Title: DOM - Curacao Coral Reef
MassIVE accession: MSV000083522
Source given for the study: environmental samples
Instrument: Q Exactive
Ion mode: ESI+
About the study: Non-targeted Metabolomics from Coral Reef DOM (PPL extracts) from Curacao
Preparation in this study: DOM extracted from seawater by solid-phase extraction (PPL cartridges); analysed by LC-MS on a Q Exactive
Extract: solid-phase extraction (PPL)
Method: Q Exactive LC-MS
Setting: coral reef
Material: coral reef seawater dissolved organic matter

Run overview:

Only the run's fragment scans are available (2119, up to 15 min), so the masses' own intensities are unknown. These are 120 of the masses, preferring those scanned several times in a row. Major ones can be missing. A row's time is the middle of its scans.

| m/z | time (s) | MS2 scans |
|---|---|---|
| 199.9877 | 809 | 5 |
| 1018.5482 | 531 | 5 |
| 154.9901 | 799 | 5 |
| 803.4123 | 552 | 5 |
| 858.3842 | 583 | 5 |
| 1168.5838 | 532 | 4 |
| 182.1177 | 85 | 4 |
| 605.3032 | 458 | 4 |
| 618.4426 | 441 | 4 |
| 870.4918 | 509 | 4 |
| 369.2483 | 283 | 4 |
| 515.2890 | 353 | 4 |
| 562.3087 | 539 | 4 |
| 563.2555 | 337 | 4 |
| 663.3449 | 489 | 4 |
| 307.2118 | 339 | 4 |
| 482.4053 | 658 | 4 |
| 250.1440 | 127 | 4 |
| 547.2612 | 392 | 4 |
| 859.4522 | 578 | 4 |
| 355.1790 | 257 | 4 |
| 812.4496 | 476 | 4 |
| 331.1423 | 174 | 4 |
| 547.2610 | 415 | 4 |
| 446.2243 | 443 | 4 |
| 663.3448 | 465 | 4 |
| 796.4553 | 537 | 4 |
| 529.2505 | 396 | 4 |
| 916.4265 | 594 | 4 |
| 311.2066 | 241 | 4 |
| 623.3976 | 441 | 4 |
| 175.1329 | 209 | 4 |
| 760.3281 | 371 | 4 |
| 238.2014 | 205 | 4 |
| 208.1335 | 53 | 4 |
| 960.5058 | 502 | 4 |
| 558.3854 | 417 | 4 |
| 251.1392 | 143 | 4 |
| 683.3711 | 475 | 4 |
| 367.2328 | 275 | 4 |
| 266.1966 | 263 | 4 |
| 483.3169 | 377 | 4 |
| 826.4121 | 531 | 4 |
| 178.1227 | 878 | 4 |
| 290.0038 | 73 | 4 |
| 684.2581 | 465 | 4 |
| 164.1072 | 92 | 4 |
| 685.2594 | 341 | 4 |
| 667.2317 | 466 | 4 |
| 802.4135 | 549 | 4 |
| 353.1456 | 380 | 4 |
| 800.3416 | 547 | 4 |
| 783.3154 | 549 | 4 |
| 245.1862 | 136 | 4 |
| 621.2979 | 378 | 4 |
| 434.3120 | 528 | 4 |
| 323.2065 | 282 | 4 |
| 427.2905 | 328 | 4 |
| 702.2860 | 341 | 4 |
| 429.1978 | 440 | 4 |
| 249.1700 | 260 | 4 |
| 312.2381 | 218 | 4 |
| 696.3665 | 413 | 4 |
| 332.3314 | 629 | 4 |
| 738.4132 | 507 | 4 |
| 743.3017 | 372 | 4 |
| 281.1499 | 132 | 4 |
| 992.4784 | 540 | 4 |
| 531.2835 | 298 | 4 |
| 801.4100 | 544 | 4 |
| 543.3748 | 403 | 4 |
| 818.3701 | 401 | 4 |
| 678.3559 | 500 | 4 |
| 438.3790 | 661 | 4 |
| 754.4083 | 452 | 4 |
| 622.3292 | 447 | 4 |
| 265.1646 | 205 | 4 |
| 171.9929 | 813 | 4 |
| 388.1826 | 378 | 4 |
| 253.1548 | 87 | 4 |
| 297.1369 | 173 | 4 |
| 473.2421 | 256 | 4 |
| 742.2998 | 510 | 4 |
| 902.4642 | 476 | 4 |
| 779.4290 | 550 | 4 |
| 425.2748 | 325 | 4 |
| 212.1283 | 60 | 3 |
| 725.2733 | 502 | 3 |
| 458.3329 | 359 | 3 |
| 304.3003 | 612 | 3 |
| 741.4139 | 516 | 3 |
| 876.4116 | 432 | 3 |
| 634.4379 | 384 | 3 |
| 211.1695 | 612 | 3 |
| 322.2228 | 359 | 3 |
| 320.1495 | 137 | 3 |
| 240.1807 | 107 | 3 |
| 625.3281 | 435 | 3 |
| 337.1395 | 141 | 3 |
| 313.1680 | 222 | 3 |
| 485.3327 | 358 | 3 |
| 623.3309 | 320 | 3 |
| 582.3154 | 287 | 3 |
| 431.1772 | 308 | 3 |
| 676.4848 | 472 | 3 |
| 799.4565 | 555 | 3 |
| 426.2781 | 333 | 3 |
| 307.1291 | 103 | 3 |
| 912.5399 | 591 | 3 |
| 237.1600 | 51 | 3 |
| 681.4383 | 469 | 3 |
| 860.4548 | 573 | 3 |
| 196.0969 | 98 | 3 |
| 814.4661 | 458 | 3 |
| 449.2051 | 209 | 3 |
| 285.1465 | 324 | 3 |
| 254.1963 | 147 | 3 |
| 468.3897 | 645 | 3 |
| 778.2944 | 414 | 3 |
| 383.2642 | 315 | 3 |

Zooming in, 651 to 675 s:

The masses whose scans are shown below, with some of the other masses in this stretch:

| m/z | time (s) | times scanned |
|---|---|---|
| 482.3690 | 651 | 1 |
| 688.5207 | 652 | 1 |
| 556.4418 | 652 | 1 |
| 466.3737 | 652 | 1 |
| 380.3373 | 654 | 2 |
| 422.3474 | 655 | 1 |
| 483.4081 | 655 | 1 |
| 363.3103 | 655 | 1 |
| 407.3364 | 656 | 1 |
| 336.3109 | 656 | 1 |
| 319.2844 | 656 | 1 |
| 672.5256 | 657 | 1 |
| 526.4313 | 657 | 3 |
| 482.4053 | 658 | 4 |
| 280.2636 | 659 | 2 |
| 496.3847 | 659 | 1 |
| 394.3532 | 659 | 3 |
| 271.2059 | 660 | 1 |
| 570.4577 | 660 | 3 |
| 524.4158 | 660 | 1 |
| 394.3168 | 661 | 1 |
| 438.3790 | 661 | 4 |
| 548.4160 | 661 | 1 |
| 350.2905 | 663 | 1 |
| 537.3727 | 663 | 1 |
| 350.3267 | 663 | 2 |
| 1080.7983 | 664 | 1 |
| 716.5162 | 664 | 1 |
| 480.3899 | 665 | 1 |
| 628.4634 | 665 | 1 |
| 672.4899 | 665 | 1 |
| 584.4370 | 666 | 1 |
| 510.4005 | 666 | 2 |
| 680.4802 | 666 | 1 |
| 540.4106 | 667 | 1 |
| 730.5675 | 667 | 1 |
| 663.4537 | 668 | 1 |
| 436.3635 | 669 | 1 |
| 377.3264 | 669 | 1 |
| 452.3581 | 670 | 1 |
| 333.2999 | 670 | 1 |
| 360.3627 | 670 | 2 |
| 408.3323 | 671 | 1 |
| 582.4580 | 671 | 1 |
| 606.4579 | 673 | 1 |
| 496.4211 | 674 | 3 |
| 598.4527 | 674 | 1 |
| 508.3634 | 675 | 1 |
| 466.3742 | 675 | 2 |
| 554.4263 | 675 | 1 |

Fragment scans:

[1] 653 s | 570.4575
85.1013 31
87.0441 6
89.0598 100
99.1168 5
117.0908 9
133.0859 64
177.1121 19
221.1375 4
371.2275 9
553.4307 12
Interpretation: C29H64NO9+; most likely C29H60O9 as [M+NH4]+. No structure assigned. Likely class: Organooxygen compounds.
Peaks: 553.4307: C29H61O9+; 371.2275: C16H35O9+; 221.1375: C10H21O5+; 177.1121: C8H17O4+; 133.0859: C6H13O3+; 117.0908: C6H13O2+; 99.1168: C7H15+; 89.0598: C4H9O2+; 87.0441: C4H7O2+; 85.1013: C6H13+
Possible structures for C29H60O9 [M+NH4]+ (probability): 0.24 CCCCCCCCCCCCCOCCOCCOCCOCCOCCOCCOCCOCCO; 0.04 CCCCCCCCCCCCOCCOCCOCCOCCOCCOCCOCCOCCOC; 0.03 CC(C)CCCCCCCCCCOCCOCCOCCOCCOCCOCCOCCOCCO; 0.69 something else

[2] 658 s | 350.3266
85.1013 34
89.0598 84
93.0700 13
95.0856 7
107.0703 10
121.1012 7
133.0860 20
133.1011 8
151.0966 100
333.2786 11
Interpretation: Tentatively 2-[2-(2-tridecoxyethoxy)ethoxy]ethanol, CCCCCCCCCCCCCOCCOCCOCCO or a related isomer (C19H40O4, [M+NH4]+). Likely class: Organooxygen compounds.
Peaks: 151.0966: C6H15O4+; 133.1011: C10H13+; 121.1012: C9H13+; 107.0703: C4H11O3+; 95.0856: C7H11+; 93.0700: C7H9+; 85.1013: C6H13+

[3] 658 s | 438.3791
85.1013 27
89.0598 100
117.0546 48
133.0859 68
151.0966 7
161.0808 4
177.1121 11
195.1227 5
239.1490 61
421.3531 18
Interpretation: C23H52NO6+; most likely C23H48O6 as [M+NH4]+. No structure assigned. Likely class: Organooxygen compounds.
Peaks: 421.3531: C23H49O6+; 239.1490: C10H23O6+; 195.1227: C8H19O5+; 151.0966: C6H15O4+; 117.0546: C5H9O3+; 85.1013: C6H13+

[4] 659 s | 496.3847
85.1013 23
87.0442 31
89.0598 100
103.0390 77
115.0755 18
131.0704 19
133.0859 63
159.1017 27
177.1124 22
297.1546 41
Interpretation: C25H54NO8+; most likely C25H50O8 as [M+NH4]+. No structure assigned. Likely class: Carboxylic acids and derivatives.
Peaks: 297.1546: C12H25O8+; 177.1124: C8H17O4+; 159.1017: C8H15O3+; 133.0859: C6H13O3+; 131.0704: C6H11O3+; 115.0755: C6H11O2+; 103.0390: C4H7O3+; 89.0598: C4H9O2+; 87.0442: C4H7O2+; 85.1013: C6H13+

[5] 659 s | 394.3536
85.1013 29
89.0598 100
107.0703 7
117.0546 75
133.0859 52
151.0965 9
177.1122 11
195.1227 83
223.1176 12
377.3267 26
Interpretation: Mass differences fit NH3 to 377.3267. Low-mass fragments fit 151.0965 C6H15O4+, 133.0859 C6H13O3+, 117.0546 C5H9O3+, 107.0703 C4H11O3+, 89.0598 C4H9O2+, 85.1013 C6H13+.

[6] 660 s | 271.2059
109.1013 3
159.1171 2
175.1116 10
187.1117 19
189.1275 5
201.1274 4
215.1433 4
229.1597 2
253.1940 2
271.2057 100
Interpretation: Ion formula C19H27O+; adduct and structure open.
Peaks: 271.2057: C19H27O+ precursor; 229.1597: C16H21O+; 215.1433: C15H19O+; 201.1274: C14H17O+; 189.1275: C13H17O+; 187.1117: C13H15O+; 175.1116: C12H15O+; 159.1171: C12H15+; 109.1013: C8H13+

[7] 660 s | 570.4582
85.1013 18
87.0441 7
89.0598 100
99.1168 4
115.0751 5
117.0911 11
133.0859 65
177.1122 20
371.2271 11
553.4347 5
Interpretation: C29H64NO9+; most likely C29H60O9 as [M+NH4]+. No structure assigned. Likely class: Organooxygen compounds.
Peaks: 371.2271: C16H35O9+; 177.1122: C8H17O4+; 133.0859: C6H13O3+; 117.0911: C6H13O2+; 115.0751: C6H11O2+; 89.0598: C4H9O2+; 87.0441: C4H7O2+; 85.1013: C6H13+
Possible structures for C29H60O9 [M+NH4]+ (probability): 0.24 CCCCCCCCCCCCCOCCOCCOCCOCCOCCOCCOCCOCCO; 0.04 CCCCCCCCCCCCOCCOCCOCCOCCOCCOCCOCCOCCOC; 0.03 CC(C)CCCCCCCCCCOCCOCCOCCOCCOCCOCCOCCOCCO; 0.69 something else

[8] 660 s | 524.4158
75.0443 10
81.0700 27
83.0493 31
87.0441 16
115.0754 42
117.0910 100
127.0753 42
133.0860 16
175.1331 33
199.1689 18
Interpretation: Ranked ion formulas (unconfirmed): C27H58NO8+ 0.70. Top candidate: [M+NH4]+ of C27H54O8. Assuming C27H58NO8+: assigned product ions: 199.1689 C12H23O2+, 175.1331 C9H19O3+, 127.0753 C7H11O2+, 117.0910 C6H13O2+, 115.0754 C6H11O2+, 87.0441 C4H7O2+, 83.0493 C5H7O+, 81.0700 C6H9+, 75.0443 C3H7O2+.

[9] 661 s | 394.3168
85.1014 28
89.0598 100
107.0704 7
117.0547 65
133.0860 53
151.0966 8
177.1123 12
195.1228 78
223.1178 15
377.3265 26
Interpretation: C20H44NO6+; most likely C20H40O6 as [M+NH4]+. No structure assigned. Likely class: Carboxylic acids and derivatives.
Peaks: 223.1178: C9H19O6+; 195.1228: C8H19O5+; 177.1123: C8H17O4+; 151.0966: C6H15O4+; 133.0860: C6H13O3+; 117.0547: C5H9O3+; 107.0704: C4H11O3+; 89.0598: C4H9O2+; 85.1014: C6H13+
Possible structures for C20H40O6 [M+NH4]+ (probability): 0.12 CCCCCCCCCCCOCCOCCOCCOCC(=O)OC (in silico); 0.88 something else

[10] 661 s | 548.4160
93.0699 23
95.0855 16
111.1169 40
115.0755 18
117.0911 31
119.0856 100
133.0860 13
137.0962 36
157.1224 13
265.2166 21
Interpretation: C29H58NO8+; most likely C29H54O8 as [M+NH4]+. No structure assigned.
Peaks: 265.2166: C17H29O2+; 157.1224: C9H17O2+; 137.0962: C9H13O+; 119.0856: C9H11+; 117.0911: C6H13O2+; 115.0755: C6H11O2+; 111.1169: C8H15+; 95.0855: C7H11+; 93.0699: C7H9+

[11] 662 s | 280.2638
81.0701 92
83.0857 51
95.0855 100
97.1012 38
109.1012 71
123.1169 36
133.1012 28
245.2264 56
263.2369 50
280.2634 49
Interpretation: Ion formula C18H34NO+; adduct and structure open. Likely class: Fatty Acyls.
Peaks: 280.2634: C18H34NO+ precursor; 263.2369: C18H31O+; 245.2264: C18H29+; 133.1012: C10H13+; 123.1169: C9H15+; 109.1012: C8H13+; 97.1012: C7H13+; 95.0855: C7H11+; 83.0857: C6H11+; 81.0701: C6H9+

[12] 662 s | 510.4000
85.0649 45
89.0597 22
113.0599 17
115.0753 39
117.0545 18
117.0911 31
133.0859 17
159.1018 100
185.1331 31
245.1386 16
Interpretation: C26H56NO8+; most likely C26H52O8 as [M+NH4]+. No structure assigned. This scan alone may not settle the call.
Peaks: 245.1386: C12H21O5+; 185.1331: C14H17+; 159.1018: C8H15O3+; 133.0859: C6H13O3+; 117.0911: C6H13O2+; 117.0545: C5H9O3+; 115.0753: C6H11O2+; 113.0599: C6H9O2+; 89.0597: C4H9O2+; 85.0649: C5H9O+
Possible structures for C26H52O8 [M+NH4]+ (probability): 0.13 CCCCCCCCCCCCCOCCOCCOCCOCCOCCOCC(=O)OC; 0.03 CCCCCCCCCCCCOCCOCCOCCOCCOCCOCCC(=O)OC; 0.84 something else

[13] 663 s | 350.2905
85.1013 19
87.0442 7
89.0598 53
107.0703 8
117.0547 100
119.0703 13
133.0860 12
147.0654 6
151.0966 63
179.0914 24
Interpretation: C18H40NO5+; most likely C18H36O5 as [M+NH4]+. No structure assigned. Likely class: Carboxylic acids and derivatives.
Peaks: 179.0914: C7H15O5+; 151.0966: C6H15O4+; 147.0654: C6H11O4+; 119.0703: C5H11O3+; 117.0547: C5H9O3+; 107.0703: C4H11O3+; 87.0442: C4H7O2+; 85.1013: C6H13+
Possible structures for C18H36O5 [M+NH4]+ (probability): 0.08 CCCCCCCCCCCOCCOCCOCC(=O)OC (in silico); 0.04 CCCCCCCCCCCOCCOCCOCCOC=O (in silico); 0.88 something else

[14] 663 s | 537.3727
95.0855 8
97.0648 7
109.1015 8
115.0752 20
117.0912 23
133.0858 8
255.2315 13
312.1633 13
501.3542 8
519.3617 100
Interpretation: Mass differences fit H2O to 519.3617. Ranked ion formulas (unconfirmed): C30H53N2O4S+ 0.66. Top candidate: [M+H]+ of C30H52N2O4S. Assuming C30H53N2O4S+: peaks explained: 519.3617 C30H51N2O3S+, 312.1633 C16H26NO3S+, 255.2315 C16H31O2+, 117.0912 C6H13O2+, 115.0752 C6H11O2+, 109.1015 C8H13+, 97.0648 C6H9O+, 95.0855 C7H11+.

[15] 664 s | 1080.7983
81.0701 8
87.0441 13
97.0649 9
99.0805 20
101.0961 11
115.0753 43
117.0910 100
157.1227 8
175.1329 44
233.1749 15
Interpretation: Tentatively CC(O)COC(C)COC(C)COC(C)COC(C)COC(C)COC(C)COC(C)COC(C)COC(C)COC(C)COC(C)COC(C)COC(C)COC(C)COC(C)COC(C)COC(C)CO (C54H110O19, [M+NH4]+). Likely class: Organooxygen compounds.
Peaks: 233.1749: C12H25O4+; 175.1329: C9H19O3+; 157.1227: C9H17O2+; 117.0910: C6H13O2+; 115.0753: C6H11O2+; 101.0961: C6H13O+; 99.0805: C6H11O+; 97.0649: C6H9O+; 87.0441: C4H7O2+; 81.0701: C6H9+
Possible structures for C54H110O19 [M+NH4]+ (probability): 0.64 CC(O)COC(C)COC(C)COC(C)COC(C)COC(C)COC(C)COC(C)COC(C)COC(C)COC(C)COC(C)COC(C)COC(C)COC(C)COC(C)COC(C)COC(C)CO; 0.36 something else

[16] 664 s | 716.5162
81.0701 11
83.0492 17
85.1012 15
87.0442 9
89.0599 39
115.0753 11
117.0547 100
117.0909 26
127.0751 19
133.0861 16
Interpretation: Best ion formula, uncertain: C35H74NO13+.
Peaks: 133.0861: C6H13O3+; 127.0751: C7H11O2+; 117.0909: C6H13O2+; 117.0547: C5H9O3+; 115.0753: C6H11O2+; 89.0599: C4H9O2+; 87.0442: C4H7O2+; 85.1012: C6H13+; 83.0492: C5H7O+; 81.0701: C6H9+

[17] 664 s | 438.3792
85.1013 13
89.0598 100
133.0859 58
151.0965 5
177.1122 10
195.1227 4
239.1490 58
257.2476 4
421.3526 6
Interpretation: C23H52NO6+; most likely C23H48O6 as [M+NH4]+. No structure assigned. Likely class: Organooxygen compounds.
Peaks: 421.3526: C23H49O6+; 239.1490: C10H23O6+; 151.0965: C6H15O4+; 85.1013: C6H13+

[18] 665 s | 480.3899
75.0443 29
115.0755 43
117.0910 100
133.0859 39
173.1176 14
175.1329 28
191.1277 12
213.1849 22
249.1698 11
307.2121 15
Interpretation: C25H54NO7+; most likely C25H50O7 as [M+NH4]+. No structure assigned.
Peaks: 307.2121: C15H31O6+; 249.1698: C12H25O5+; 213.1849: C13H25O2+; 191.1277: C9H19O4+; 175.1329: C9H19O3+; 173.1176: C9H17O3+; 117.0910: C6H13O2+; 115.0755: C6H11O2+; 75.0443: C3H7O2+

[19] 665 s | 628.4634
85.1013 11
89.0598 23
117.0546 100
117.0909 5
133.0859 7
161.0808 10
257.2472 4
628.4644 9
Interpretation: Tentatively CCCCCCCCCCCCOCCOCCOCCOCCOCCOCCOCCOCCOCC(=O)OC or a related isomer (C31H62O11, [M+NH4]+). Likely class: Carboxylic acids and derivatives.
Peaks: 628.4644: C31H66NO11+ precursor; 161.0808: C7H13O4+; 133.0859: C6H13O3+; 117.0909: C6H13O2+; 117.0546: C5H9O3+; 89.0598: C4H9O2+; 85.1013: C6H13+

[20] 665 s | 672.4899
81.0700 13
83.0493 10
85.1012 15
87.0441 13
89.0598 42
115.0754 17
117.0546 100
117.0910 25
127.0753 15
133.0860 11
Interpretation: Best ion formula, uncertain: C33H70NO12+. The call may need more than this one scan.
Peaks: 133.0860: C6H13O3+; 127.0753: C7H11O2+; 117.0910: C6H13O2+; 117.0546: C5H9O3+; 115.0754: C6H11O2+; 89.0598: C4H9O2+; 87.0441: C4H7O2+; 85.1012: C6H13+; 83.0493: C5H7O+; 81.0700: C6H9+

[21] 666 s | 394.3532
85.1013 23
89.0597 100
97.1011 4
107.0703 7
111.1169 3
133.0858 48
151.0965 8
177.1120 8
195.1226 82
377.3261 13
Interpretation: C21H48NO5+; most likely C21H44O5 as [M+NH4]+. No structure assigned. Likely class: Organooxygen compounds.
Peaks: 377.3261: C21H45O5+; 195.1226: C8H19O5+; 151.0965: C6H15O4+; 107.0703: C4H11O3+; 85.1013: C6H13+
Possible structures for C21H44O5 [M+NH4]+ (probability): 0.13 2-[2-[2-(2-tridecoxyethoxy)ethoxy]ethoxy]ethanol, CCCCCCCCCCCCCOCCOCCOCCOCCO; 0.06 2-[2-[2-(2-tridecan-7-yloxyethoxy)ethoxy]ethoxy]ethanol, CCCCCCC(CCCCCC)OCCOCCOCCOCCO; 0.04 CCCCCCCCCCCC(C)OCCOCCOCCOCCO (in silico); 0.77 something else

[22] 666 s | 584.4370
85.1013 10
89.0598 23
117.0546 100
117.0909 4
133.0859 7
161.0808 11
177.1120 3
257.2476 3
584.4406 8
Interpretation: Tentatively CCCCCCCCCCCCOCCOCCOCCOCCOCCOCCOCCOCC(=O)OC or a related isomer (C29H58O10, [M+NH4]+). Likely class: Carboxylic acids and derivatives.
Peaks: 584.4406: C29H62NO10+ precursor; 161.0808: C7H13O4+; 133.0859: C6H13O3+; 117.0909: C6H13O2+; 117.0546: C5H9O3+; 89.0598: C4H9O2+; 85.1013: C6H13+

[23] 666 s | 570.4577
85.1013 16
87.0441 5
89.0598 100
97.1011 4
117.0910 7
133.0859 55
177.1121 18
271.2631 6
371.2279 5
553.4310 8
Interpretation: C29H64NO9+; most likely C29H60O9 as [M+NH4]+. No structure assigned. Likely class: Organooxygen compounds.
Peaks: 553.4310: C29H61O9+; 371.2279: C16H35O9+; 271.2631: C17H35O2+; 177.1121: C8H17O4+; 133.0859: C6H13O3+; 117.0910: C6H13O2+; 97.1011: C7H13+; 89.0598: C4H9O2+; 87.0441: C4H7O2+; 85.1013: C6H13+
Possible structures for C29H60O9 [M+NH4]+ (probability): 0.24 CCCCCCCCCCCCCOCCOCCOCCOCCOCCOCCOCCOCCO; 0.04 CCCCCCCCCCCCOCCOCCOCCOCCOCCOCCOCCOCCOC; 0.03 CC(C)CCCCCCCCCCOCCOCCOCCOCCOCCOCCOCCOCCO; 0.69 something else

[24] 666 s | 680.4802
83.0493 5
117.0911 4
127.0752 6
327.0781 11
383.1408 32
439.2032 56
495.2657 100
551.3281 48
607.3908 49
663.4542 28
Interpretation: [M+NH4]+ of C42H63O4P, probably Tris(2,4-di-tert-butylphenyl)phosphate, CC(C)(C)c1ccc(OP(=O)(Oc2ccc(C(C)(C)C)cc2C(C)(C)C)Oc2ccc(C(C)(C)C)cc2C(C)(C)C)c(C(C)(C)C)c1. Likely class: Organic phosphoric acids and derivatives.
Peaks: 663.4542: C42H64O4P+; 607.3908: C38H56O4P+; 551.3281: C34H48O4P+; 495.2657: C30H40O4P+; 439.2032: C26H32O4P+; 383.1408: C22H24O4P+; 327.0781: C18H16O4P+; 83.0493: C5H7O+
Possible structures for C42H63O4P [M+NH4]+ (probability): 0.83 Tris(2,4-di-tert-butylphenyl)phosphate, CC(C)(C)c1ccc(OP(=O)(Oc2ccc(C(C)(C)C)cc2C(C)(C)C)Oc2ccc(C(C)(C)C)cc2C(C)(C)C)c(C(C)(C)C)c1; 0.17 something else

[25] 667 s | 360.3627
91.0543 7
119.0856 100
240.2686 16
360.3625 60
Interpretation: Tentatively (4-ethylphenyl)methyl-dimethyl-tetradecylazanium, CCCCCCCCCCCCCC[N+](C)(C)Cc1ccc(CC)cc1 or a related isomer (C25H46N, [M]+). Likely class: Benzene and substituted derivatives.
Peaks: 360.3625: C25H46N+ precursor; 240.2686: C16H34N+; 119.0856: C9H11+; 91.0543: C7H7+

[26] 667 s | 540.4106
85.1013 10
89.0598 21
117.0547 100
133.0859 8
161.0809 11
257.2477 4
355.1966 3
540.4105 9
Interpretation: [M+NH4]+ of C27H54O9; probably CCCCCCCCCCCCOCCOCCOCCOCCOCCOCCOCC(=O)OC or a near isomer. Likely class: Carboxylic acids and derivatives.
Peaks: 540.4105: C27H58NO9+ precursor; 161.0809: C7H13O4+; 133.0859: C6H13O3+; 117.0547: C5H9O3+; 89.0598: C4H9O2+; 85.1013: C6H13+

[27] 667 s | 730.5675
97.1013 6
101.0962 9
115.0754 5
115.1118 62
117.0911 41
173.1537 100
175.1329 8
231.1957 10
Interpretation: C37H80NO12+; most likely C37H76O12 as [M+NH4]+. No structure assigned. Likely class: Organooxygen compounds.
Peaks: 231.1957: C13H27O3+; 175.1329: C9H19O3+; 173.1537: C10H21O2+; 117.0911: C6H13O2+; 115.1118: C7H15O+; 115.0754: C6H11O2+; 101.0962: C6H13O+; 97.1013: C7H13+
Possible structures for C37H76O12 [M+NH4]+ (probability): 0.38 CCCCOCC(C)OCC(C)OCC(C)OCC(C)OCC(C)OCC(C)OCC(C)OCC(C)OCC(C)OCC(C)OCC(C)O; 0.13 CCCCOC(C)COC(C)COC(C)COC(C)COC(C)COC(C)COC(C)COC(C)COC(C)COC(C)COC(C)CO; 0.03 CCCCOCCCOCCCOCCCOCCCOCCCOCCCOCCCOCCCOCCCOCCCOCCCO; 0.46 something else

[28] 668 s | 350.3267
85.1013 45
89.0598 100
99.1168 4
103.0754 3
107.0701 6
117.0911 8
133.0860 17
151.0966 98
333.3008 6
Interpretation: C19H44NO4+; most likely C19H40O4 as [M+NH4]+. No structure assigned. Likely class: Organooxygen compounds.
Peaks: 333.3008: C19H41O4+; 151.0966: C6H15O4+; 117.0911: C6H13O2+; 107.0701: C4H11O3+; 85.1013: C6H13+
Possible structures for C19H40O4 [M+NH4]+ (probability): 0.46 2-[2-(2-tridecoxyethoxy)ethoxy]ethanol, CCCCCCCCCCCCCOCCOCCOCCO; 0.05 2-[2-[2-(11-methyldodecoxy)ethoxy]ethoxy]ethanol, CC(C)CCCCCCCCCCOCCOCCOCCO; 0.03 CCCCCCCCCCCCOCCCOCCOCCO (in silico); 0.46 something else

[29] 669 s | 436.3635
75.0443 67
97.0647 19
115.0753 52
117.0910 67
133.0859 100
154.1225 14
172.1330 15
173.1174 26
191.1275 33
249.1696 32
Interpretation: Ion formula C23H50NO6+; adduct and structure open.
Peaks: 249.1696: C12H25O5+; 191.1275: C9H19O4+; 173.1174: C9H17O3+; 172.1330: C9H18NO2+; 154.1225: C9H16NO+; 117.0910: C6H13O2+; 115.0753: C6H11O2+; 97.0647: C6H9O+; 75.0443: C3H7O2+

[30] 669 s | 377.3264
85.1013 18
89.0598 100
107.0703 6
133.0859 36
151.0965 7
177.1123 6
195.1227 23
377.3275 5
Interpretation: C21H45O5+; most likely C21H44O5 as [M+H]+. No structure assigned. Likely class: Organooxygen compounds.
Peaks: 377.3275: C21H45O5+ precursor; 195.1227: C8H19O5+; 151.0965: C6H15O4+; 107.0703: C4H11O3+; 85.1013: C6H13+
Possible structures for C21H44O5 [M+H]+ (probability): 0.43 2-[2-[2-(2-tridecoxyethoxy)ethoxy]ethoxy]ethanol, CCCCCCCCCCCCCOCCOCCOCCOCCO; 0.05 2-[2-[2-[2-(11-methyldodecoxy)ethoxy]ethoxy]ethoxy]ethanol, CC(C)CCCCCCCCCCOCCOCCOCCOCCO; 0.52 something else

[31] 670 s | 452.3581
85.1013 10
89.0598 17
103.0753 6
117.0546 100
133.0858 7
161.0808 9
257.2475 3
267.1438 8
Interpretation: Tentatively CCCCCCCCCCCCOCCOCCOCCOCCOCC(=O)OC or a related isomer (C23H46O7, [M+NH4]+). Likely class: Carboxylic acids and derivatives.
Peaks: 267.1438: C11H23O7+; 161.0808: C7H13O4+; 133.0858: C6H13O3+; 117.0546: C5H9O3+; 103.0753: C5H11O2+; 89.0598: C4H9O2+; 85.1013: C6H13+

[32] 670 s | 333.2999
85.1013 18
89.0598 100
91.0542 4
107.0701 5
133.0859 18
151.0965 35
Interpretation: Tentatively 2-[2-(2-tridecoxyethoxy)ethoxy]ethanol, CCCCCCCCCCCCCOCCOCCOCCO or a related isomer (C19H40O4, [M+H]+). Likely class: Organooxygen compounds.
Peaks: 151.0965: C6H15O4+; 107.0701: C4H11O3+; 91.0542: C7H7+; 85.1013: C6H13+

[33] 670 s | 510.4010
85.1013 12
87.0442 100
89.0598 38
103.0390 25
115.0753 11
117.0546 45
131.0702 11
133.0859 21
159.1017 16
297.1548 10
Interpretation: C26H56NO8+; most likely C26H52O8 as [M+NH4]+. No structure assigned.
Peaks: 297.1548: C12H25O8+; 159.1017: C8H15O3+; 133.0859: C6H13O3+; 131.0702: C6H11O3+; 117.0546: C5H9O3+; 115.0753: C6H11O2+; 103.0390: C4H7O3+; 89.0598: C4H9O2+; 87.0442: C4H7O2+; 85.1013: C6H13+
Possible structures for C26H52O8 [M+NH4]+ (probability): 0.16 CCCCCCCCCCCCCOCCOCCOCCOCCOCCOCC(=O)OC; 0.04 CCCCCCCCCCCCOCCOCCOCCOCCOCCOCCC(=O)OC; 0.80 something else

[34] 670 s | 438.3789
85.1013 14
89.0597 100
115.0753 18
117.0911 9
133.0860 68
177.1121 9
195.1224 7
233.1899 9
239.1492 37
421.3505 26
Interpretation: C23H52NO6+; most likely C23H48O6 as [M+NH4]+. No structure assigned. Likely class: Organooxygen compounds.
Peaks: 239.1492: C10H23O6+; 233.1899: C16H25O+; 195.1224: C8H19O5+; 117.0911: C6H13O2+; 115.0753: C6H11O2+; 85.1013: C6H13+

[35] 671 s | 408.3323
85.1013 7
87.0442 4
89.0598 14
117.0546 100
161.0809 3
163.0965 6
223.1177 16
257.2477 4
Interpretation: [M+NH4]+ of C21H42O6; probably methyl 2-[2-[2-(2-dodecoxyethoxy)ethoxy]ethoxy]acetate, CCCCCCCCCCCCOCCOCCOCCOCC(=O)OC or a near isomer. Likely class: Carboxylic acids and derivatives.
Peaks: 223.1177: C9H19O6+; 163.0965: C7H15O4+; 117.0546: C5H9O3+; 87.0442: C4H7O2+; 85.1013: C6H13+

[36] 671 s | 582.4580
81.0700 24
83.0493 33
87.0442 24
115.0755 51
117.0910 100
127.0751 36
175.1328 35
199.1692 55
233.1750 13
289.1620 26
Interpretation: Ranked ion formulas (unconfirmed): C30H64NO9+ 0.58. Top candidate: [M+NH4]+ of C30H60O9. Assuming C30H64NO9+: fragments: 233.1750 C12H25O4+, 199.1692 C12H23O2+, 175.1328 C9H19O3+, 127.0751 C7H11O2+, 117.0910 C6H13O2+, 115.0755 C6H11O2+, 87.0442 C4H7O2+, 83.0493 C5H7O+, 81.0700 C6H9+.

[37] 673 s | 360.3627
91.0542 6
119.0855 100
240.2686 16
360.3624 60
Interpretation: Tentatively (4-ethylphenyl)methyl-dimethyl-tetradecylazanium, CCCCCCCCCCCCCC[N+](C)(C)Cc1ccc(CC)cc1 or a related isomer (C25H46N, [M]+). Likely class: Benzene and substituted derivatives.
Peaks: 360.3624: C25H46N+ precursor; 240.2686: C16H34N+; 119.0855: C9H11+; 91.0542: C7H7+

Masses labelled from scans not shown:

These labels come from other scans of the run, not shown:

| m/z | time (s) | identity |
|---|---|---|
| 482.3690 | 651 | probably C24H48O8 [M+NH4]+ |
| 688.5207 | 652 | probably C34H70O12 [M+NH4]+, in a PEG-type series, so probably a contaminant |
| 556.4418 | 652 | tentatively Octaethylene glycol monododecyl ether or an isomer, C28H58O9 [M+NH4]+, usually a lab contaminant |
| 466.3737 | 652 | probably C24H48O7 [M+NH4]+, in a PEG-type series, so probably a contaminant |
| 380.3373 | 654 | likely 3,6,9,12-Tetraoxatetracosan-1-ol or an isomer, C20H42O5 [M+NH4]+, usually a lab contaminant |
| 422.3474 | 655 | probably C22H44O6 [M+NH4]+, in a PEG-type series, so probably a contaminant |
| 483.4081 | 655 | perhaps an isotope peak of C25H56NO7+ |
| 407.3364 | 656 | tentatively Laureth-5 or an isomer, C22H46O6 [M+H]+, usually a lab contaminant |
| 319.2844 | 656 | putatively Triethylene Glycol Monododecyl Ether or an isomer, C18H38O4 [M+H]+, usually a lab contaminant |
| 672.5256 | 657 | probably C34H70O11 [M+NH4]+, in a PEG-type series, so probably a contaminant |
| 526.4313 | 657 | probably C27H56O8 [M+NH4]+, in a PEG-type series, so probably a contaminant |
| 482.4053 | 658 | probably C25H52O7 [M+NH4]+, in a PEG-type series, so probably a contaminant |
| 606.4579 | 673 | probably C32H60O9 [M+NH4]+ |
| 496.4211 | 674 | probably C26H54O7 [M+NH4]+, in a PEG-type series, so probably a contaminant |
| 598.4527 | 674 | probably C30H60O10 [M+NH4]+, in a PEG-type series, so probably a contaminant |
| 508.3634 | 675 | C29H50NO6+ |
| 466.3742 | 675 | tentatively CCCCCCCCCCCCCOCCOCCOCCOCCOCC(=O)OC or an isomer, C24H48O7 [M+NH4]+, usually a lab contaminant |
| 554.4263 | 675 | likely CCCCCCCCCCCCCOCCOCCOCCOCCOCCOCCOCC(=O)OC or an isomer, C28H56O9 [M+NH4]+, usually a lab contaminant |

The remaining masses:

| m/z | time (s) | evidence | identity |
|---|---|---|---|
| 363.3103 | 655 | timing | probably [M+H]+ of the molecule that gives 380.3373 (likely 3,6,9,12-Tetraoxatetracosan-1-ol or an isomer), usually a lab contaminant |
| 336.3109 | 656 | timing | probably [M+NH4]+ of the molecule that gives 319.2844 (putatively Triethylene Glycol Monododecyl Ether or an isomer), usually a lab contaminant |
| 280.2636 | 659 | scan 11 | C18H34NO+ |
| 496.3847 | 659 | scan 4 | probably C25H50O8 [M+NH4]+, in a PEG-type series, so probably a contaminant |
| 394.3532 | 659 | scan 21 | probably C21H44O5 [M+NH4]+, in a PEG-type series, so probably a contaminant |
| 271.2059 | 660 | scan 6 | C19H27O+ |
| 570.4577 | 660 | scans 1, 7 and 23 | probably C29H60O9 [M+NH4]+, in a PEG-type series, so probably a contaminant |
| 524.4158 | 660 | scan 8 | not assigned |
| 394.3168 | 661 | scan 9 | probably C20H40O6 [M+NH4]+ |
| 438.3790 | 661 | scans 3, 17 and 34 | probably C23H48O6 [M+NH4]+, in a PEG-type series, so probably a contaminant |
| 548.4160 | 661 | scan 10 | probably C29H54O8 [M+NH4]+ |
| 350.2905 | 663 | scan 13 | probably C18H36O5 [M+NH4]+ |
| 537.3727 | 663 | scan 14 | not assigned |
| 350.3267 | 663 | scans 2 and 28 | tentatively 2-[2-(2-tridecoxyethoxy)ethoxy]ethanol or an isomer, C19H40O4 [M+NH4]+, usually a lab contaminant |
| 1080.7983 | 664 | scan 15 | tentatively CC(O)COC(C)COC(C)COC(C)COC(C)COC(C)COC(C)COC(C)COC(C)COC(C)COC(C)COC(C)COC(C)COC(C)COC(C)COC(C)COC(C)COC(C)CO, C54H110O19 [M+NH4]+, usually a lab contaminant |
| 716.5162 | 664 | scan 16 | tentatively C35H74NO13+, in a PEG-type series, so probably a contaminant |
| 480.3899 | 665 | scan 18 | probably C25H50O7 [M+NH4]+ |
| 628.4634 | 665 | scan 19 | tentatively CCCCCCCCCCCCOCCOCCOCCOCCOCCOCCOCCOCCOCC(=O)OC or an isomer, C31H62O11 [M+NH4]+, usually a lab contaminant |
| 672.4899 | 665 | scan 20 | tentatively C33H70NO12+, in a PEG-type series, so probably a contaminant |
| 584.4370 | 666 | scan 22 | tentatively CCCCCCCCCCCCOCCOCCOCCOCCOCCOCCOCCOCC(=O)OC or an isomer, C29H58O10 [M+NH4]+, usually a lab contaminant |
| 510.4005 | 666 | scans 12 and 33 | probably C26H52O8 [M+NH4]+, in a PEG-type series, so probably a contaminant |
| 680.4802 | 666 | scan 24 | likely Tris(2,4-di-tert-butylphenyl)phosphate, C42H63O4P [M+NH4]+, usually a lab contaminant |
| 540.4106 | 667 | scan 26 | likely CCCCCCCCCCCCOCCOCCOCCOCCOCCOCCOCC(=O)OC or an isomer, C27H54O9 [M+NH4]+, usually a lab contaminant |
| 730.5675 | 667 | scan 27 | probably C37H76O12 [M+NH4]+ |
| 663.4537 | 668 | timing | probably [M+H]+ of the molecule that gives 680.4802 (likely Tris(2,4-di-tert-butylphenyl)phosphate), usually a lab contaminant |
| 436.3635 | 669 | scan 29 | C23H50NO6+ |
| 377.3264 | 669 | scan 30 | probably C21H44O5 [M+H]+ |
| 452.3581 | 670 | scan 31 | tentatively CCCCCCCCCCCCOCCOCCOCCOCCOCC(=O)OC or an isomer, C23H46O7 [M+NH4]+, usually a lab contaminant |
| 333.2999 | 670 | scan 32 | tentatively 2-[2-(2-tridecoxyethoxy)ethoxy]ethanol or an isomer, C19H40O4 [M+H]+, usually a lab contaminant |
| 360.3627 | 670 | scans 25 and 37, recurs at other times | tentatively (4-ethylphenyl)methyl-dimethyl-tetradecylazanium or an isomer, C25H46N [M]+, usually a lab contaminant (perhaps background, or a peak's tail) |
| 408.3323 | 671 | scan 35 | likely methyl 2-[2-[2-(2-dodecoxyethoxy)ethoxy]ethoxy]acetate or an isomer, C21H42O6 [M+NH4]+, usually a lab contaminant |
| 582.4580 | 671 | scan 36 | not assigned |

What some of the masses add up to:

- At 654 s, 2 masses probably come from one molecule, likely 3,6,9,12-Tetraoxatetracosan-1-ol or an isomer (C20H42O5), usually a lab contaminant: 380.3373 [M+NH4]+ and 363.3103 [M+H]+.
- At 656 s, 2 masses probably come from one molecule, putatively Triethylene Glycol Monododecyl Ether or an isomer (C18H38O4), usually a lab contaminant: 319.2844 [M+H]+ and 336.3109 [M+NH4]+.
- At 666 s, 2 masses probably come from one molecule, likely Tris(2,4-di-tert-butylphenyl)phosphate (C42H63O4P), usually a lab contaminant: 680.4802 [M+NH4]+ and 663.4537 [M+H]+.